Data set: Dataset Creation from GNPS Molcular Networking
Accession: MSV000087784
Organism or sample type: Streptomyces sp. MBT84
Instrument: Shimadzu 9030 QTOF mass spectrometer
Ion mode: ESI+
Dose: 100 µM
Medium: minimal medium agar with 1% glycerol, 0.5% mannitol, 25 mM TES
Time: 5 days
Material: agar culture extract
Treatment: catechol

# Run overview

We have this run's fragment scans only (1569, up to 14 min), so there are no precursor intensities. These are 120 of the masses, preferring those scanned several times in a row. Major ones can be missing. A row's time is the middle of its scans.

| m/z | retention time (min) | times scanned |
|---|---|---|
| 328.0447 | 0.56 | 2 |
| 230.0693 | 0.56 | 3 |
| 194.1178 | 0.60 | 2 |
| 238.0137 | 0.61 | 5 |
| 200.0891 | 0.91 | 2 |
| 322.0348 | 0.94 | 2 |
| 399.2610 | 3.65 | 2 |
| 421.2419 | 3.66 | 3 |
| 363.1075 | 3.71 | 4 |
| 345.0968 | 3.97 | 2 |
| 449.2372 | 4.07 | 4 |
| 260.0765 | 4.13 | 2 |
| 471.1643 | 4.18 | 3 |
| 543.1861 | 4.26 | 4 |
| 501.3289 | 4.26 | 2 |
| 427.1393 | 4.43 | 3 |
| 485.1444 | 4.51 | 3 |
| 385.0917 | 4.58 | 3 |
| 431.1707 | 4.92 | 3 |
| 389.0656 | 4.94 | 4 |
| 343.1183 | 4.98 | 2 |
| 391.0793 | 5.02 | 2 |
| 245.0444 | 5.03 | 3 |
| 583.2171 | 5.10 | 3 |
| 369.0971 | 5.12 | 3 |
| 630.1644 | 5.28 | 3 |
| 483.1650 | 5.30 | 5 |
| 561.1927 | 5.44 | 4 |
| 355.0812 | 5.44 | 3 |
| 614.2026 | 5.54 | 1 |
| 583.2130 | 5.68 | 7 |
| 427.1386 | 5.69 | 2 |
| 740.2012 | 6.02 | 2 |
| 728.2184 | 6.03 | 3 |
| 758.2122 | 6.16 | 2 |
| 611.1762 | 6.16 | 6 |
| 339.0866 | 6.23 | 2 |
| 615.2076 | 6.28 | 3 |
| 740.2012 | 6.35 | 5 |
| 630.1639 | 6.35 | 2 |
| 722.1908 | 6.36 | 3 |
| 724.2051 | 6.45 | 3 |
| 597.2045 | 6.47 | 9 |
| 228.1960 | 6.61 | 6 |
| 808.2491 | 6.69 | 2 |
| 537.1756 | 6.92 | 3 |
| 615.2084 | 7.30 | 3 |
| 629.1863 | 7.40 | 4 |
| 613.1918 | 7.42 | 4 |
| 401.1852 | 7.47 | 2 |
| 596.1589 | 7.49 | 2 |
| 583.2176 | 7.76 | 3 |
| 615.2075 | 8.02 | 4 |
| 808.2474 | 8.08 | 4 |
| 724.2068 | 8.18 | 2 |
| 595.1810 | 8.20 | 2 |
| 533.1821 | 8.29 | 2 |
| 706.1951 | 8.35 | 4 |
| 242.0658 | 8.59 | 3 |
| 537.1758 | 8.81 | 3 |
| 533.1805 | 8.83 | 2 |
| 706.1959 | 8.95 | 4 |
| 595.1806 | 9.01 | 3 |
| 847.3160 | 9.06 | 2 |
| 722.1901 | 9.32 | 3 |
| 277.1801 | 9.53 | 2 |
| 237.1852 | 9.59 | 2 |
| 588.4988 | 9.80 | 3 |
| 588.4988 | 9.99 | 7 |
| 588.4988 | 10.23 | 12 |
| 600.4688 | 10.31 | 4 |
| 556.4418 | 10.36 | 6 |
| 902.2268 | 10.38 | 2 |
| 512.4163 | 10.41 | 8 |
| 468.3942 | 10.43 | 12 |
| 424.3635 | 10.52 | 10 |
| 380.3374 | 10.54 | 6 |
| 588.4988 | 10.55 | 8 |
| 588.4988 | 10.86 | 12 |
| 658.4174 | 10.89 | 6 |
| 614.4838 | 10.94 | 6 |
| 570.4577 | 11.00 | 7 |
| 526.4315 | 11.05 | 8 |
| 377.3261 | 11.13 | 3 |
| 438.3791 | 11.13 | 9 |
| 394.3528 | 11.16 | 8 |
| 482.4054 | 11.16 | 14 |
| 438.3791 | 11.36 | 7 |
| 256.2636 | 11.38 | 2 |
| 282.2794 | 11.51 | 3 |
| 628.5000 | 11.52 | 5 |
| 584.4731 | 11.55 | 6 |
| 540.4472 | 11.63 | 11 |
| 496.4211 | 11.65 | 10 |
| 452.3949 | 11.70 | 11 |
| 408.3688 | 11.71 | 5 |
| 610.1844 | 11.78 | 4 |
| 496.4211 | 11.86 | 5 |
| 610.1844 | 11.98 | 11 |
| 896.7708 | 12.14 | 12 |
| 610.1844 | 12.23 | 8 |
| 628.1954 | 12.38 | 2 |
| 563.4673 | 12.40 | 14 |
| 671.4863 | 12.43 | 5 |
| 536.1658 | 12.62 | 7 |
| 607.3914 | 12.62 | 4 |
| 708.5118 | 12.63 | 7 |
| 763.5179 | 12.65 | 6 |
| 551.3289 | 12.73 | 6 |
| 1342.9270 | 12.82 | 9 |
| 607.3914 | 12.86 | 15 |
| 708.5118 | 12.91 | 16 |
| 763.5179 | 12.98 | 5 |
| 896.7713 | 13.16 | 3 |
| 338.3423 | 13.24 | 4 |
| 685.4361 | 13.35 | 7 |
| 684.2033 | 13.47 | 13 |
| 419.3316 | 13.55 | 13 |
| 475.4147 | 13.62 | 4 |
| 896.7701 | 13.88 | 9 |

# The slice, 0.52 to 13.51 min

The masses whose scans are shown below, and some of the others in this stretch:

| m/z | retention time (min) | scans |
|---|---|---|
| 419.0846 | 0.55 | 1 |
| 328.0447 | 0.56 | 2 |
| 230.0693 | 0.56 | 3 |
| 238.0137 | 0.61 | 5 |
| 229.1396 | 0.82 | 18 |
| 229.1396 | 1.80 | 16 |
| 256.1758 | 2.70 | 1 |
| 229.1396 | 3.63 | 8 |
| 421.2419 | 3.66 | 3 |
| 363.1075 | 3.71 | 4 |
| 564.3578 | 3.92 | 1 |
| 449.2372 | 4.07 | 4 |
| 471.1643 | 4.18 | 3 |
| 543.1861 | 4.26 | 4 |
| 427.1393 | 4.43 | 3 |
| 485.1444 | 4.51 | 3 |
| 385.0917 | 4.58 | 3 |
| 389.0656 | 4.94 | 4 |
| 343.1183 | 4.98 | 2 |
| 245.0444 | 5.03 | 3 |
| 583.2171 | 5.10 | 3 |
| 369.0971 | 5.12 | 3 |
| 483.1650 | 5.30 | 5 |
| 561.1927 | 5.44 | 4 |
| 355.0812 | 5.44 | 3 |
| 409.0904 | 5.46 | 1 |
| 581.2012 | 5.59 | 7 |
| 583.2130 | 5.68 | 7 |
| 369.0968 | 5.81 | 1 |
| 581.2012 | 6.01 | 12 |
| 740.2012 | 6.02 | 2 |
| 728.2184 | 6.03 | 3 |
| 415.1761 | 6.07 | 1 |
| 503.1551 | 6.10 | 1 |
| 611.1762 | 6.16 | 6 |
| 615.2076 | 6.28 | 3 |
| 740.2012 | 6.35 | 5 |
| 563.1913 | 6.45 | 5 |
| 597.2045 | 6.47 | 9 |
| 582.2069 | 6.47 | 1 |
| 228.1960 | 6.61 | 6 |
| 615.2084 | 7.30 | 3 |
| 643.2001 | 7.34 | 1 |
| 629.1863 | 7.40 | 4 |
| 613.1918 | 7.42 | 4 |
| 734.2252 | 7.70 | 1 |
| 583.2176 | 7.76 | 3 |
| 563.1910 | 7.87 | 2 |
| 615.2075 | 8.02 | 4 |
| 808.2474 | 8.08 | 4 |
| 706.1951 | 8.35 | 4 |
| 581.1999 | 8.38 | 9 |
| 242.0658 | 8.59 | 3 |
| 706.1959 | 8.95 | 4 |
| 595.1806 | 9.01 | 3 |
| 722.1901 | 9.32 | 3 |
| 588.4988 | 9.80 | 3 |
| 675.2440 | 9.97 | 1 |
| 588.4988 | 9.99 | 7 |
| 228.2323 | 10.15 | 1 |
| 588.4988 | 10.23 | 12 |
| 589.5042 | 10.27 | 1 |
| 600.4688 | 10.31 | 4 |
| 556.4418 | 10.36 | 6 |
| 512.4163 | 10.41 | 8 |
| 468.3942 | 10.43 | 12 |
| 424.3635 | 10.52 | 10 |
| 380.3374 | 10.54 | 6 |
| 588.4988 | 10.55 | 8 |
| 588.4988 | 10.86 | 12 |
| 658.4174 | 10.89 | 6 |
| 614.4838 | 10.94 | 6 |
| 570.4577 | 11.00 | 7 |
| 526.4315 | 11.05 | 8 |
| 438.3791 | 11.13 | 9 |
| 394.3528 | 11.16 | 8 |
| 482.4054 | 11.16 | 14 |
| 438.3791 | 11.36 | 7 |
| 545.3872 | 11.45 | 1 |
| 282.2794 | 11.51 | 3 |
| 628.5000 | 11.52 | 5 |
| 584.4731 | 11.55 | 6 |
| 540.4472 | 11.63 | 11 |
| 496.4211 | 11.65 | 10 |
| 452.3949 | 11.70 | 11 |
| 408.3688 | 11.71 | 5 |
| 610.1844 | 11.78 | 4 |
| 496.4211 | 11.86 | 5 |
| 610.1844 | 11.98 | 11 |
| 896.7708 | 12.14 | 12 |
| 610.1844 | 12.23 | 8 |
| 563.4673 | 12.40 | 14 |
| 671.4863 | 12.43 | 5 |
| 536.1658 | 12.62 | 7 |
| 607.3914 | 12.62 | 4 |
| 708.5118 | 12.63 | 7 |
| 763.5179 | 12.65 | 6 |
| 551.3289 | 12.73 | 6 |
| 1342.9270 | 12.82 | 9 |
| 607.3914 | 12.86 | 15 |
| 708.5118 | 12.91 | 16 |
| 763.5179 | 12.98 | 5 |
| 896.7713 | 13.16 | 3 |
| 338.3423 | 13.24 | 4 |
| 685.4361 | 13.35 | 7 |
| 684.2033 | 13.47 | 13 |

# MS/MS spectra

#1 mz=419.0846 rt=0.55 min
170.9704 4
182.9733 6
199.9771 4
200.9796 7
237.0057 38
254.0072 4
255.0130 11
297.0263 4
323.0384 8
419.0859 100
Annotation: Candidate ion formulas, none certain: C12H20N4NaO9S+, score 0.46. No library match.

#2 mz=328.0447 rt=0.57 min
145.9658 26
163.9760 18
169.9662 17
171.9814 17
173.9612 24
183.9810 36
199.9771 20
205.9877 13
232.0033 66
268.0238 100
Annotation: Likely inorganic or metal-containing ion. (p = 0.80)

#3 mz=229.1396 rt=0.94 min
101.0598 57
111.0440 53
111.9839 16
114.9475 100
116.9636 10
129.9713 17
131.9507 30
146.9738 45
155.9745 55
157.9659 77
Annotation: No formula scored well. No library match.

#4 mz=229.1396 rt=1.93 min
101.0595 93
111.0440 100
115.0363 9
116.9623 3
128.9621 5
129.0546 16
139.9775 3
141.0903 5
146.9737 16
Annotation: No formula scored well. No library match.

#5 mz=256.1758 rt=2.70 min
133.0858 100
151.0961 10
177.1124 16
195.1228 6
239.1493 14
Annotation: Tentatively pentaethylene glycol, OCCOCCOCCOCCOCCO (C10H22O6, [M+NH4]+). (p = 0.50).
Peak assignments:
- 239.1493 C10H23O6+ (NH3 lost)
- 195.1228 C8H19O5+ (C2H7NO lost)
- 177.1124 C8H17O4+
- 151.0961 C6H15O4+ (C4H11NO2 lost)
- 133.0858 C6H13O3+
Structure candidates for C10H22O6 [M+NH4]+, most likely first:
- pentaethylene glycol, OCCOCCOCCOCCOCCO, p=50%
- none of these, p=50%

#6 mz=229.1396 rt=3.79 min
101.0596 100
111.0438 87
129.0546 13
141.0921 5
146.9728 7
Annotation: No formula scored well. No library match.

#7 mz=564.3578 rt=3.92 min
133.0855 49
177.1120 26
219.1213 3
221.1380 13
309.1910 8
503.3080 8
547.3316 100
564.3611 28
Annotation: Likely dodecaethylene glycol, OCCOCCOCCOCCOCCOCCOCCOCCOCCOCCOCCOCCO (C24H50O13, [M+NH4]+). (p = 0.79).
Peak assignments:
- 564.3611 precursor
- 547.3316 C24H51O13+ (NH3 lost)
- 503.3080 C22H47O12+ from *OCCOCCOCCOCCOCCOCCOCCOCCOCCOCCOCCO
- 309.1910 C14H29O7+ from *CCOCCOCCOCCOCCOCCOCCO
- 221.1380 C10H21O5+ from *CCOCCOCCOCCOCCO
- 177.1120 C8H17O4+ from *CCOCCOCCOCCO
- 133.0855 C6H13O3+ from *CCOCCOCCO
Structure candidates for C24H50O13 [M+NH4]+, most likely first:
- dodecaethylene glycol, OCCOCCOCCOCCOCCOCCOCCOCCOCCOCCOCCOCCO, p=79%
- none of these, p=21%

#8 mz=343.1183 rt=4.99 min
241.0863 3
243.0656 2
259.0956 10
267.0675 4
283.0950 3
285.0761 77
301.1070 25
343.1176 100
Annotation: Tentative composition C19H19O6+. (p = 0.73).
Peak assignments:
- 343.1176 precursor
- 301.1070 C17H17O5+ (C2H2O lost)
- 285.0761 C16H13O5+ (C3H6O lost)
- 259.0956 C15H15O4+ (C4H4O2 lost)
- 241.0863 C15H13O3+ (C4H6O3 lost)
Structure candidates for C19H18O6 [M+H]+, most likely first:
- 1-hydroxy-4,7-dimethoxy-6-(3-oxobutyl)-9h-xanthen-9-one, COc1cc2c(=O)c3c(O)ccc(OC)c3oc2cc1CCC(C)=O, p=20%
- none of these, p=80%

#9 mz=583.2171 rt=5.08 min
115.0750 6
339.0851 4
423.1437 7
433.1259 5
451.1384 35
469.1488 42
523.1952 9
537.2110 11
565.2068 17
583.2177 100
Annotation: Likely formula C31H34O11 ([M+H]+, ion C31H35O11+). (p = 0.93).
Peak assignments:
- 583.2177 precursor
- 565.2068 C31H33O10+ (H2O lost)
- 537.2110 C30H33O9+ (CH2O2 lost)
- 523.1952 C29H31O9+ (C2H4O2 lost)
- 469.1488 C25H25O9+ (C6H10O2 lost)
- 451.1384 C25H23O8+ (C6H12O3 lost)
- 423.1437 C24H23O7+ (C7H12O4 lost)
- 339.0851 C19H15O6+
- 115.0750 C6H11O2+

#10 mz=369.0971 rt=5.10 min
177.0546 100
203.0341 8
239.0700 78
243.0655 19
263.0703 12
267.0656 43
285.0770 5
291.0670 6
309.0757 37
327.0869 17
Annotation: The ion is C20H17O7+. (p = 1.00).
Peak assignments:
- 327.0869 C18H15O6+ (C2H2O lost)
- 309.0757 C18H13O5+ (C2H4O2 lost)
- 267.0656 C16H11O4+ (C4H6O3 lost)
- 263.0703 C17H11O3+ (C3H6O4 lost)
- 243.0655 C14H11O4+ (C6H6O3 lost)
- 239.0700 C15H11O3+ (C5H6O4 lost)
- 203.0341 C11H7O4+ (C9H10O3 lost)
- 177.0546 C10H9O3+ (C10H8O4 lost)

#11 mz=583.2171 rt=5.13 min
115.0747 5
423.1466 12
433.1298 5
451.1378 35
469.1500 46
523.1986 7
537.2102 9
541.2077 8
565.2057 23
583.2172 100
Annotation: Likely formula C31H34O11 ([M+H]+, ion C31H35O11+). (p = 0.93).
Peak assignments:
- 583.2172 precursor
- 565.2057 C31H33O10+ (H2O lost)
- 541.2077 C29H33O10+ (C2H2O lost)
- 537.2102 C30H33O9+ (CH2O2 lost)
- 469.1500 C25H25O9+ (C6H10O2 lost)
- 451.1378 C25H23O8+ (C6H12O3 lost)
- 115.0747 C6H11O2+

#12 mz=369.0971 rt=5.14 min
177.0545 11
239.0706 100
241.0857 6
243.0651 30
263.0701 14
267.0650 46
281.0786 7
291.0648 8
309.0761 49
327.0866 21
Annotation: The ion is C20H17O7+. (p = 1.00).
Peak assignments:
- 327.0866 C18H15O6+ (C2H2O lost)
- 309.0761 C18H13O5+ (C2H4O2 lost)
- 291.0648 C18H11O4+ (C2H6O3 lost)
- 267.0650 C16H11O4+ (C4H6O3 lost)
- 263.0701 C17H11O3+ (C3H6O4 lost)
- 243.0651 C14H11O4+ (C6H6O3 lost)
- 241.0857 C15H13O3+ (C5H4O4 lost)
- 239.0706 C15H11O3+ (C5H6O4 lost)
- 177.0545 C10H9O3+ (C10H8O4 lost)

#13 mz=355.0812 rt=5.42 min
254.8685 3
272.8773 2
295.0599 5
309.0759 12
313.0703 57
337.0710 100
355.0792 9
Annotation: The ion is C19H15O7+. (p = 1.00).
Peak assignments:
- 355.0792 precursor
- 337.0710 C19H13O6+ (H2O lost)
- 313.0703 C17H13O6+ (C2H2O lost)
- 309.0759 C18H13O5+ (CH2O2 lost)
- 295.0599 C17H11O5+ (C2H4O2 lost)

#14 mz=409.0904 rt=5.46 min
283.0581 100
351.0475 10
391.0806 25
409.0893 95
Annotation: Tentative composition C20H18NaO8+. (p = 0.58).
Peak assignments:
- 409.0893 precursor
- 351.0475 C17H12NaO7+ (C3H6O lost)
- 283.0581 C14H12NaO5+ (C6H6O3 lost)
Structure candidates for C20H18O8 [M+Na]+, most likely first:
- Cc1cc(=O)c2c3c(c(O)cc2o1)C(O)(Cc1cc(O)cc(=O)o1)CC(O)C3, p=28%
- Cc1cc(O)cc2oc3c(c(=O)c12)C(O)(Cc1cc(O)cc(=O)o1)CC(O)C3, p=4%
- none of these, p=68%

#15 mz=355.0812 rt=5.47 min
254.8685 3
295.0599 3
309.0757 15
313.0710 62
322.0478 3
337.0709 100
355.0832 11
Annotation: The ion is C19H15O7+. (p = 1.00).
Peak assignments:
- 355.0832 precursor
- 337.0709 C19H13O6+ (H2O lost)
- 313.0710 C17H13O6+ (C2H2O lost)
- 309.0757 C18H13O5+ (CH2O2 lost)

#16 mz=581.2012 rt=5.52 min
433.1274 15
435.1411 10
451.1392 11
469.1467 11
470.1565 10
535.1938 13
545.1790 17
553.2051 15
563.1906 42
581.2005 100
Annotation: The ion is C31H33O11+. Another ion of the same compound would help confirm this. (p = 0.96).
Peak assignments:
- 581.2005 precursor
- 563.1906 C31H31O10+ (H2O lost)
- 553.2051 C30H33O10+ (CO lost)
- 545.1790 C31H29O9+ (2 H2O lost)
- 535.1938 C30H31O9+ (CH2O2 lost)
- 470.1565 C25H26O9+•
- 451.1392 C25H23O8+ (C6H10O3 lost)
- 433.1274 C25H21O7+ (C6H12O4 lost)

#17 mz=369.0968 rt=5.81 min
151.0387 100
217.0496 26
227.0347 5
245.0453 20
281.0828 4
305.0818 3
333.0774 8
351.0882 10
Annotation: [M+H]+ of C20H16O7; a weak lead is Cc1cc(O)cc(O)c1C(=O)c1c(O)cccc1Cc1cc(O)cc(=O)o1 or something close to it. (p = 0.61).
Peak assignments:
- 245.0453 C13H9O5+ (C7H8O2 lost)
- 227.0347 C13H7O4+ (C7H10O3 lost)
- 217.0496 C12H9O4+ (C8H8O3 lost)
- 151.0387 C8H7O3+
Structure candidates for C20H16O7 [M+H]+, most likely first:
- Cc1cc(O)cc(O)c1C(=O)c1c(O)cccc1Cc1cc(O)cc(=O)o1, p=13%
- Cc1cc(O)cc(O)c1C(=O)c1c(O)cc(O)cc1Cc1cc(=O)cco1, p=4%
- none of these, p=83%

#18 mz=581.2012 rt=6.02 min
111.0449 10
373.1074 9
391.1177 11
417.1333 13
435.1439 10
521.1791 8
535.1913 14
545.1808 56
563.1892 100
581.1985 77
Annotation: Tentative composition C31H33O11+. (p = 0.61).
Peak assignments:
- 581.1985 precursor
- 563.1892 C31H31O10+ (H2O lost)
- 545.1808 C31H29O9+ (2 H2O lost)
- 521.1791 C29H29O9+ (C2H4O2 lost)
- 435.1439 C25H23O7+ (C6H10O4 lost)
- 417.1333 C25H21O6+ (C6H12O5 lost)
- 391.1177 C23H19O6+ (C8H14O5 lost)
- 373.1074 C23H17O5+
- 111.0449 C6H7O2+

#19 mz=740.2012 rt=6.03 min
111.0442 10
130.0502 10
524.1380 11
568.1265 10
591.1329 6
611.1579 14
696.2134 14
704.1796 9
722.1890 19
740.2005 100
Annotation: Losses from the precursor: H2O to 722.1890, 2 H2O to 704.1796, C5H7NO3 to 611.1579. Candidate ion formulas, none certain: C30H37F3NO17+, score 0.82; C36H38NO14S+, score 0.17. Under C30H37F3NO17+: assigned product ions: 722.1890 C30H35F3NO16+, 704.1796 C30H33F3NO15+, 696.2134 C29H37F3NO15+, 568.1265 C22H25F3NO13+, 130.0502 C5H8NO3+. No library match.

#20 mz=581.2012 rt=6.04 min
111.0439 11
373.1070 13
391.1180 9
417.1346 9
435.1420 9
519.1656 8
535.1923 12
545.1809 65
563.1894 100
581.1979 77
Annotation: Tentative composition C31H33O11+. (p = 0.61).
Peak assignments:
- 581.1979 precursor
- 563.1894 C31H31O10+ (H2O lost)
- 545.1809 C31H29O9+ (2 H2O lost)
- 519.1656 C29H27O9+ (C2H6O2 lost)
- 435.1420 C25H23O7+ (C6H10O4 lost)
- 417.1346 C25H21O6+ (C6H12O5 lost)
- 391.1180 C23H19O6+ (C8H14O5 lost)
- 373.1070 C23H17O5+
- 111.0439 C6H7O2+

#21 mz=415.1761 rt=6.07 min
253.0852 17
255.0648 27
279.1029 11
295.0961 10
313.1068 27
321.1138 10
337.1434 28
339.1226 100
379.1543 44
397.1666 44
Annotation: Losses from the precursor: 2 H2O to 379.1543. Candidate ion formulas, none certain: C24H23N4O3+, score 0.67. Top candidate: [M+H]+ of C24H22N4O3. Under C24H23N4O3+: fragment formulas: 397.1666 C24H21N4O2+, 379.1543 C24H19N4O+, 339.1226 C21H15N4O+, 337.1434 C22H17N4+, 321.1138 C21H13N4+, 313.1068 C19H13N4O+, 253.0852 C16H13O3+. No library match.

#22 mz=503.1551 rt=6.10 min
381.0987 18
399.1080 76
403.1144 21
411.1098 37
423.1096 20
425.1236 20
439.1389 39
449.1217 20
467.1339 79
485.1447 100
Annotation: Losses from the precursor: H2O to 485.1447, 2 H2O to 467.1339, 3 H2O to 449.1217, CH2O2 + H2O to 439.1389. No formula scored well. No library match.

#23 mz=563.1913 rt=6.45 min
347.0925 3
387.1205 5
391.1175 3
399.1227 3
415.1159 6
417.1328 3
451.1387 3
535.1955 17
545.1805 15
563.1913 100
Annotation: Tentative composition C31H31O10+. (p = 0.62).
Peak assignments:
- 563.1913 precursor
- 545.1805 C31H29O9+ (H2O lost)
- 535.1955 C30H31O9+ (CO lost)
- 451.1387 C25H23O8+ (C6H8O2 lost)
- 417.1328 C25H21O6+ (C6H10O4 lost)
- 415.1159 C25H19O6+ (C6H12O4 lost)
- 399.1227 C25H19O5+ (C6H12O5 lost)
- 391.1175 C23H19O6+ (C8H12O4 lost)
- 347.0925 C21H15O5+
Structure candidates for C31H30O10 [M+H]+, most likely first:
- Moromycin B, CC1OC2OC3C(C)OC(c4ccc5c(c4O)C(=O)c4ccc6c(c4C5=O)C(=O)CC(C)(O)C6)CC3OC2CC1=O, p=26%
- Grincamycin L, CC1OC(OC2CCC(c3ccc4c(c3O)C(=O)c3cc5c(c(O)c3C4=O)CC(C)(O)CC5=O)OC2C)C=CC1=O, p=21%
- none of these, p=53%

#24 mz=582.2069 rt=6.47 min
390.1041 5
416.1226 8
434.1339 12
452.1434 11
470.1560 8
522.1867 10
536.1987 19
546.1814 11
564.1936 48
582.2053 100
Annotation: Tentative composition C31H33O11+. What was isolated is the M+1 isotope of that ion.

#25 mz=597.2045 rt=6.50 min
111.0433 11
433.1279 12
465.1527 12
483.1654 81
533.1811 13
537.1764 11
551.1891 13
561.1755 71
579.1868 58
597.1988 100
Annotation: No formula scored well. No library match.

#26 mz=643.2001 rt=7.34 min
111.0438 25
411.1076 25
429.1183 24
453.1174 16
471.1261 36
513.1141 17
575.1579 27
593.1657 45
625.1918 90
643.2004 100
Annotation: Tentative composition C32H35O14+. (p = 0.51).
Peak assignments:
- 643.2004 precursor
- 625.1918 C32H33O13+ (H2O lost)
- 593.1657 C31H29O12+
- 453.1174 C24H21O9+ (C8H14O5 lost)
- 429.1183 C22H21O9+
- 411.1076 C22H19O8+
- 111.0438 C6H7O2+

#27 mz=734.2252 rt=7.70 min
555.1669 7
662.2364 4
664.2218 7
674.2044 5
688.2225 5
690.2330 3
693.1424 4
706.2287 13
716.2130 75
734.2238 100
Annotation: Losses from the precursor: H2O to 716.2130, CO to 706.2287. No formula scored well. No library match.

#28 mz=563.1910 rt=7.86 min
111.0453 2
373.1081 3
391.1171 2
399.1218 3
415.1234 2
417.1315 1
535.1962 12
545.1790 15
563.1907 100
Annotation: Tentative composition C31H31O10+. (p = 0.62).
Peak assignments:
- 563.1907 precursor
- 545.1790 C31H29O9+ (H2O lost)
- 535.1962 C30H31O9+ (CO lost)
- 417.1315 C25H21O6+ (C6H10O4 lost)
- 399.1218 C25H19O5+ (C6H12O5 lost)
- 391.1171 C23H19O6+ (C8H12O4 lost)
- 373.1081 C23H17O5+ (C8H14O5 lost)
Structure candidates for C31H30O10 [M+H]+, most likely first:
- Moromycin B, CC1OC2OC3C(C)OC(c4ccc5c(c4O)C(=O)c4ccc6c(c4C5=O)C(=O)CC(C)(O)C6)CC3OC2CC1=O, p=18%
- Grincamycin L, CC1OC(OC2CCC(c3ccc4c(c3O)C(=O)c3cc5c(c(O)c3C4=O)CC(C)(O)CC5=O)OC2C)C=CC1=O, p=18%
- none of these, p=64%

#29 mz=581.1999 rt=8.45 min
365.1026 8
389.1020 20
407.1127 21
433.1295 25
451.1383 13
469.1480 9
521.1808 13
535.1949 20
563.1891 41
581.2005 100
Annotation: Tentative composition C31H33O11+. Another ion of the same compound would help confirm this. (p = 0.55).
Peak assignments:
- 581.2005 precursor
- 563.1891 C31H31O10+ (H2O lost)
- 535.1949 C30H31O9+ (CH2O2 lost)
- 521.1808 C29H29O9+ (C2H4O2 lost)
- 469.1480 C25H25O9+ (C6H8O2 lost)
- 451.1383 C25H23O8+ (C6H10O3 lost)
- 433.1295 C25H21O7+ (C6H12O4 lost)
- 407.1127 C23H19O7+ (C8H14O4 lost)
- 389.1020 C23H17O6+ (C8H16O5 lost)
- 365.1026 C21H17O6+

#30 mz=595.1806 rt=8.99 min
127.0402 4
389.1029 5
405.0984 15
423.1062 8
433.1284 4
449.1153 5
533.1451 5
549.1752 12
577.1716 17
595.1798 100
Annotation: Likely formula C31H30O12 ([M+H]+, ion C31H31O12+). (p = 0.85).
Peak assignments:
- 595.1798 precursor
- 577.1716 C31H29O11+ (H2O lost)
- 549.1752 C30H29O10+ (CH2O2 lost)
- 533.1451 C29H25O10+ (C2H6O2 lost)
- 433.1284 C25H21O7+ (C6H10O5 lost)
- 423.1062 C23H19O8+ (C8H12O4 lost)
- 389.1029 C23H17O6+

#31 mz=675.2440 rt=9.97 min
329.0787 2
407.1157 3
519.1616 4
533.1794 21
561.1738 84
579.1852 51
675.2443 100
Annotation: Tentative composition C36H36N4NaO8+. (p = 0.50).
Peak assignments:
- 675.2443 precursor
- 561.1738 C30H26N4NaO6+ (C6H10O2 lost)
- 519.1616 C28H24N4NaO5+ (C8H12O3 lost)

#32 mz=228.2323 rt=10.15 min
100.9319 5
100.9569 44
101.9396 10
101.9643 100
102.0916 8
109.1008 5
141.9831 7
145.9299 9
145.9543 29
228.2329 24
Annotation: Likely inorganic or metal-containing ion. (p = 0.80)

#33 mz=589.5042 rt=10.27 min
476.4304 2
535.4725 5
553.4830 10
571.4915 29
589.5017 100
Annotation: Tentative composition C37H66NO4+. What was isolated is the M+1 isotope of that ion.

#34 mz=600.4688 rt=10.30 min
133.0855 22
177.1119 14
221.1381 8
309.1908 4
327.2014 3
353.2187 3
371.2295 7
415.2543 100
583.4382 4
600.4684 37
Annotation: [M+NH4]+ of C30H62O10; a weak lead is Polidocanol, CCCCCCCCCCCCOCCOCCOCCOCCOCCOCCOCCOCCOCCO or something close to it. (p = 0.68).
Peak assignments:
- 600.4684 precursor
- 415.2543 C18H39O10+ (C12H27N lost)
- 309.1908 C14H29O7+
- 221.1381 C10H21O5+
- 177.1119 C8H17O4+
- 133.0855 C6H13O3+

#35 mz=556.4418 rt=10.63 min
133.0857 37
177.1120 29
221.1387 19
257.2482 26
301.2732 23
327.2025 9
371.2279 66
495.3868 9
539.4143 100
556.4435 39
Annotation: [M+NH4]+ of C28H58O9; a weak lead is Octaethylene glycol monododecyl ether, CCCCCCCCCCCCOCCOCCOCCOCCOCCOCCOCCOCCO or something close to it. (p = 0.67). Likely class: Organooxygen compounds.
Peak assignments:
- 556.4435 precursor
- 539.4143 C28H59O9+ (NH3 lost)
- 495.3868 C26H55O8+ (C2H7NO lost)
- 371.2279 C16H35O9+ (C12H27N lost)
- 327.2025 C14H31O8+
- 301.2732 C18H37O3+
- 257.2482 C16H33O2+
- 221.1387 C10H21O5+
- 177.1120 C8H17O4+
- 133.0857 C6H13O3+

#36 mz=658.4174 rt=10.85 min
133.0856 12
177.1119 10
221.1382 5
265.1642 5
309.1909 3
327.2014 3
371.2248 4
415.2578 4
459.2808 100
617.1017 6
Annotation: Candidate ion formulas, none certain: C34H60NO11+, score 0.55. Under C34H60NO11+: fragment formulas: 459.2808 C20H43O11+, 265.1642 C12H25O6+, 221.1382 C10H21O5+, 177.1119 C8H17O4+, 133.0856 C6H13O3+. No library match.

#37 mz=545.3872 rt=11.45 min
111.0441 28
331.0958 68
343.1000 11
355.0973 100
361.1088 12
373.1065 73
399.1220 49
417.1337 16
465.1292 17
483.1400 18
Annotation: By mass alone: 111.0441 C6H7O2+. No formula scored well. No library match.

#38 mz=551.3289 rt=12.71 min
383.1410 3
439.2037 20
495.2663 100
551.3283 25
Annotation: Likely formula C34H47O4P ([M+H]+, ion C34H48O4P+). (p = 0.75).
Peak assignments:
- 551.3283 precursor
- 495.2663 C30H40O4P+ (C4H8 lost)
- 439.2037 C26H32O4P+ (C8H16 lost)
Structure candidates for C34H47O4P [M+H]+, most likely first:
- bis(2,4-ditert-butylphenyl) phenyl phosphate, CC(C)(C)c1ccc(OP(=O)(Oc2ccccc2)Oc2ccc(C(C)(C)C)cc2C(C)(C)C)c(C(C)(C)C)c1, p=28%
- CC(C)(C)c1ccc(OP(=O)(Oc2ccc(C(C)(C)C)cc2)Oc2ccc(C(C)(C)C)cc2C(C)(C)C)cc1 (in silico), p=3%
- none of these, p=69%

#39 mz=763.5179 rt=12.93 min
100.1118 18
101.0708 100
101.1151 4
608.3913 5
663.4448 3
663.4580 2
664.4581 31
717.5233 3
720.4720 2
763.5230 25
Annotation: By mass alone: 101.0708 C4H9N2O+, 100.1118 C6H14N+. No formula scored well. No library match.

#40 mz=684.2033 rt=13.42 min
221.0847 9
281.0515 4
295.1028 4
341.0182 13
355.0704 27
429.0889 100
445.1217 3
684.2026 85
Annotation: Likely siloxane background ion. (p = 0.95)

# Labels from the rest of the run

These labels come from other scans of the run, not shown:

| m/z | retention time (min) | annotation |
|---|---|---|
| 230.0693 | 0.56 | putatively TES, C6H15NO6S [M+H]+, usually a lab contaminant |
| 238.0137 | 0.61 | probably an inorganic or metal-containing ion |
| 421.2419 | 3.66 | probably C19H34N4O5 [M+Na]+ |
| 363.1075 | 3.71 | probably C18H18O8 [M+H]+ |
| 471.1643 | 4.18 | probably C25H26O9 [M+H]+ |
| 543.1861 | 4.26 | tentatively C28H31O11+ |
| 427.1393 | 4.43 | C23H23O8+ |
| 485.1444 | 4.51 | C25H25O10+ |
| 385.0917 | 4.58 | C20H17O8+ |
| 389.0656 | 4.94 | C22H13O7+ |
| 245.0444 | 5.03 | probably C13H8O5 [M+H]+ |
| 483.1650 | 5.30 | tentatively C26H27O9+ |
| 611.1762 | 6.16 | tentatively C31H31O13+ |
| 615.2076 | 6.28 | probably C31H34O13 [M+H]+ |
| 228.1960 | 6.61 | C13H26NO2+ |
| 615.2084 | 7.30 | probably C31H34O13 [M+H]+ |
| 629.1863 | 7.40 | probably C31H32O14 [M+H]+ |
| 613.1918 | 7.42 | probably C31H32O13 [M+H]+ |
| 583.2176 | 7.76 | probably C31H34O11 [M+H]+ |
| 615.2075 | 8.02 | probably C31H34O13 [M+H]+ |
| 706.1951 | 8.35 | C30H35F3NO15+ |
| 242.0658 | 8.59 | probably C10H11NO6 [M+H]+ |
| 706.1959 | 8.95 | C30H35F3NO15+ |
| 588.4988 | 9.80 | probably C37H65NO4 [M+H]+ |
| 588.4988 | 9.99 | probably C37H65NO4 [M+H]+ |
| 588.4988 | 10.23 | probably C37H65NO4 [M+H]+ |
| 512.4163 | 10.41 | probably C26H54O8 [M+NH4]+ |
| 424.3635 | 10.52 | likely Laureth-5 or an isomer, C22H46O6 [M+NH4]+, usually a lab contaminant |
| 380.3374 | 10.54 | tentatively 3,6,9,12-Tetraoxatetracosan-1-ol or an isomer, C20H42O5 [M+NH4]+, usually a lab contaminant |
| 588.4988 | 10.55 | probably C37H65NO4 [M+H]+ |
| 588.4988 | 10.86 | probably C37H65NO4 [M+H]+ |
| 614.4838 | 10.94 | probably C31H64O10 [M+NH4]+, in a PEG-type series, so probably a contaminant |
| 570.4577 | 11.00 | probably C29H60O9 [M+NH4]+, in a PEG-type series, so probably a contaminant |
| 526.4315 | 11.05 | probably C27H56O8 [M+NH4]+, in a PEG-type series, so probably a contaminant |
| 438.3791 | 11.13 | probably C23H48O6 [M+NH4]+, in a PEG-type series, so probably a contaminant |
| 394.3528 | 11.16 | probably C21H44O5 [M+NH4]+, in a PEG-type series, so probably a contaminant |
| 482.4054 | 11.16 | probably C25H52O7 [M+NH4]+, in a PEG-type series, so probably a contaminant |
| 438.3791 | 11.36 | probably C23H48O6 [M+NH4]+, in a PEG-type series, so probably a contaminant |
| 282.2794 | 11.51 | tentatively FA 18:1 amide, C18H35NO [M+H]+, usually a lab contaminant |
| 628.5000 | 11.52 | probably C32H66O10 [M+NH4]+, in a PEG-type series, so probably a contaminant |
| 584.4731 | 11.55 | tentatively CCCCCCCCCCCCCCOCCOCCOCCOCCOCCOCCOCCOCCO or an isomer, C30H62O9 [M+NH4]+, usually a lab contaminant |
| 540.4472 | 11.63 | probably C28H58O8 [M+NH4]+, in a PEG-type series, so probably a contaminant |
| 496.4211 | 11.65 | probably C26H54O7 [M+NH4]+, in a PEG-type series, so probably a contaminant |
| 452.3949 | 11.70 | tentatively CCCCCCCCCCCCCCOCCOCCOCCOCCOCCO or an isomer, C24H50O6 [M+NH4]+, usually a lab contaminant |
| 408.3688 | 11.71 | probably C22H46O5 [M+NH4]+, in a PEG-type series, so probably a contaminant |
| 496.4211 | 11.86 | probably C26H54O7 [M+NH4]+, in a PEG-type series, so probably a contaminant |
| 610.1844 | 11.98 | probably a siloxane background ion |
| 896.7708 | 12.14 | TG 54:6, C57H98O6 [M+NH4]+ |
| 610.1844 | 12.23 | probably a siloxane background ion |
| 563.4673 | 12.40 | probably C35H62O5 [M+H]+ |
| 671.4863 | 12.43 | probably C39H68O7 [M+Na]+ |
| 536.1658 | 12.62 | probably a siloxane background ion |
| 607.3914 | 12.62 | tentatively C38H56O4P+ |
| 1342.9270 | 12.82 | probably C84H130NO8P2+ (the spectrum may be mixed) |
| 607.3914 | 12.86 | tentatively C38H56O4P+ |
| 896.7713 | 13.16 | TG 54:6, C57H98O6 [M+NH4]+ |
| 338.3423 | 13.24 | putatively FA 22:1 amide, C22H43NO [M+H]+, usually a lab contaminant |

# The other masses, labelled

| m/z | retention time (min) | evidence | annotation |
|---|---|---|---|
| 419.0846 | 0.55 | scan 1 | unknown |
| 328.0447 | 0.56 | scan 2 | probably an inorganic or metal-containing ion |
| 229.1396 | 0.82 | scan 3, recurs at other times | unknown (perhaps background, or a peak's tail) |
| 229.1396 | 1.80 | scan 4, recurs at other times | unknown (perhaps background, or a peak's tail) |
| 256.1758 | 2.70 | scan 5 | tentatively pentaethylene glycol, C10H22O6 [M+NH4]+, usually a lab contaminant |
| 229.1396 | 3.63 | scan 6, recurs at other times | unknown (perhaps background, or a peak's tail) |
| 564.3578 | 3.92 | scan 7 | likely dodecaethylene glycol, C24H50O13 [M+NH4]+, usually a lab contaminant |
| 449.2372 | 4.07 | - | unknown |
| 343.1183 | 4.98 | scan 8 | tentatively C19H19O6+ |
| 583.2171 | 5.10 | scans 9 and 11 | probably C31H34O11 [M+H]+ |
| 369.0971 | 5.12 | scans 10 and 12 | C20H17O7+ |
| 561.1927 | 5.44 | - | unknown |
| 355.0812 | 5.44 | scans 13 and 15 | C19H15O7+ |
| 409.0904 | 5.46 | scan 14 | tentatively C20H18NaO8+ |
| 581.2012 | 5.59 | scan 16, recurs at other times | probably C31H33O11+ (perhaps background, or a peak's tail) |
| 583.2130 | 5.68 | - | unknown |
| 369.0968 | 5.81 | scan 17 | tentatively Cc1cc(O)cc(O)c1C(=O)c1c(O)cccc1Cc1cc(O)cc(=O)o1 or an isomer, C20H16O7 [M+H]+ |
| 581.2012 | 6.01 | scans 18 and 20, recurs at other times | tentatively C31H33O11+ (perhaps background, or a peak's tail) |
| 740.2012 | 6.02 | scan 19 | unknown |
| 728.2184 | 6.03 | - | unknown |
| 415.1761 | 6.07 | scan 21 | unknown |
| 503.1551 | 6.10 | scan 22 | unknown |
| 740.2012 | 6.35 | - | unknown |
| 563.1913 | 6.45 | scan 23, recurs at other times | tentatively C31H31O10+ (perhaps background, or a peak's tail) |
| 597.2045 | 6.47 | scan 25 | unknown |
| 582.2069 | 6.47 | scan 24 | perhaps an isotope peak of C31H33O11+ |
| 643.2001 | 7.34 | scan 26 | tentatively C32H35O14+ |
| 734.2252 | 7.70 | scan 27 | unknown |
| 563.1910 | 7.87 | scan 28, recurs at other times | tentatively C31H31O10+ (perhaps background, or a peak's tail) |
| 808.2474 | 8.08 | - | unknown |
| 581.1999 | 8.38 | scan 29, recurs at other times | tentatively C31H33O11+ (perhaps background, or a peak's tail) |
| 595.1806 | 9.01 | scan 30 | probably C31H30O12 [M+H]+ |
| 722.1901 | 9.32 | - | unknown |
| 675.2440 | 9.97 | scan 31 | tentatively C36H36N4NaO8+ |
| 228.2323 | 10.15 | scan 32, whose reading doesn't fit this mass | unknown |
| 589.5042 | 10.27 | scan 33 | perhaps an isotope peak of C37H66NO4+ |
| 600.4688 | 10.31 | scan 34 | tentatively Polidocanol or an isomer, C30H62O10 [M+NH4]+, usually a lab contaminant |
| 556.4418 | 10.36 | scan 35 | tentatively Octaethylene glycol monododecyl ether or an isomer, C28H58O9 [M+NH4]+, usually a lab contaminant |
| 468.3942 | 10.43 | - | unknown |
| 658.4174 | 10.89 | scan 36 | unknown |
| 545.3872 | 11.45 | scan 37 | unknown |
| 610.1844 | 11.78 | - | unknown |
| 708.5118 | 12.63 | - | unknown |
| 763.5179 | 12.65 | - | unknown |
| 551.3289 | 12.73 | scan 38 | probably C34H47O4P [M+H]+ |
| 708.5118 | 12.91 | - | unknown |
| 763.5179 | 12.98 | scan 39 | unknown |
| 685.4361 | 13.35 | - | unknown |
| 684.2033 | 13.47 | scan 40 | probably a siloxane background ion |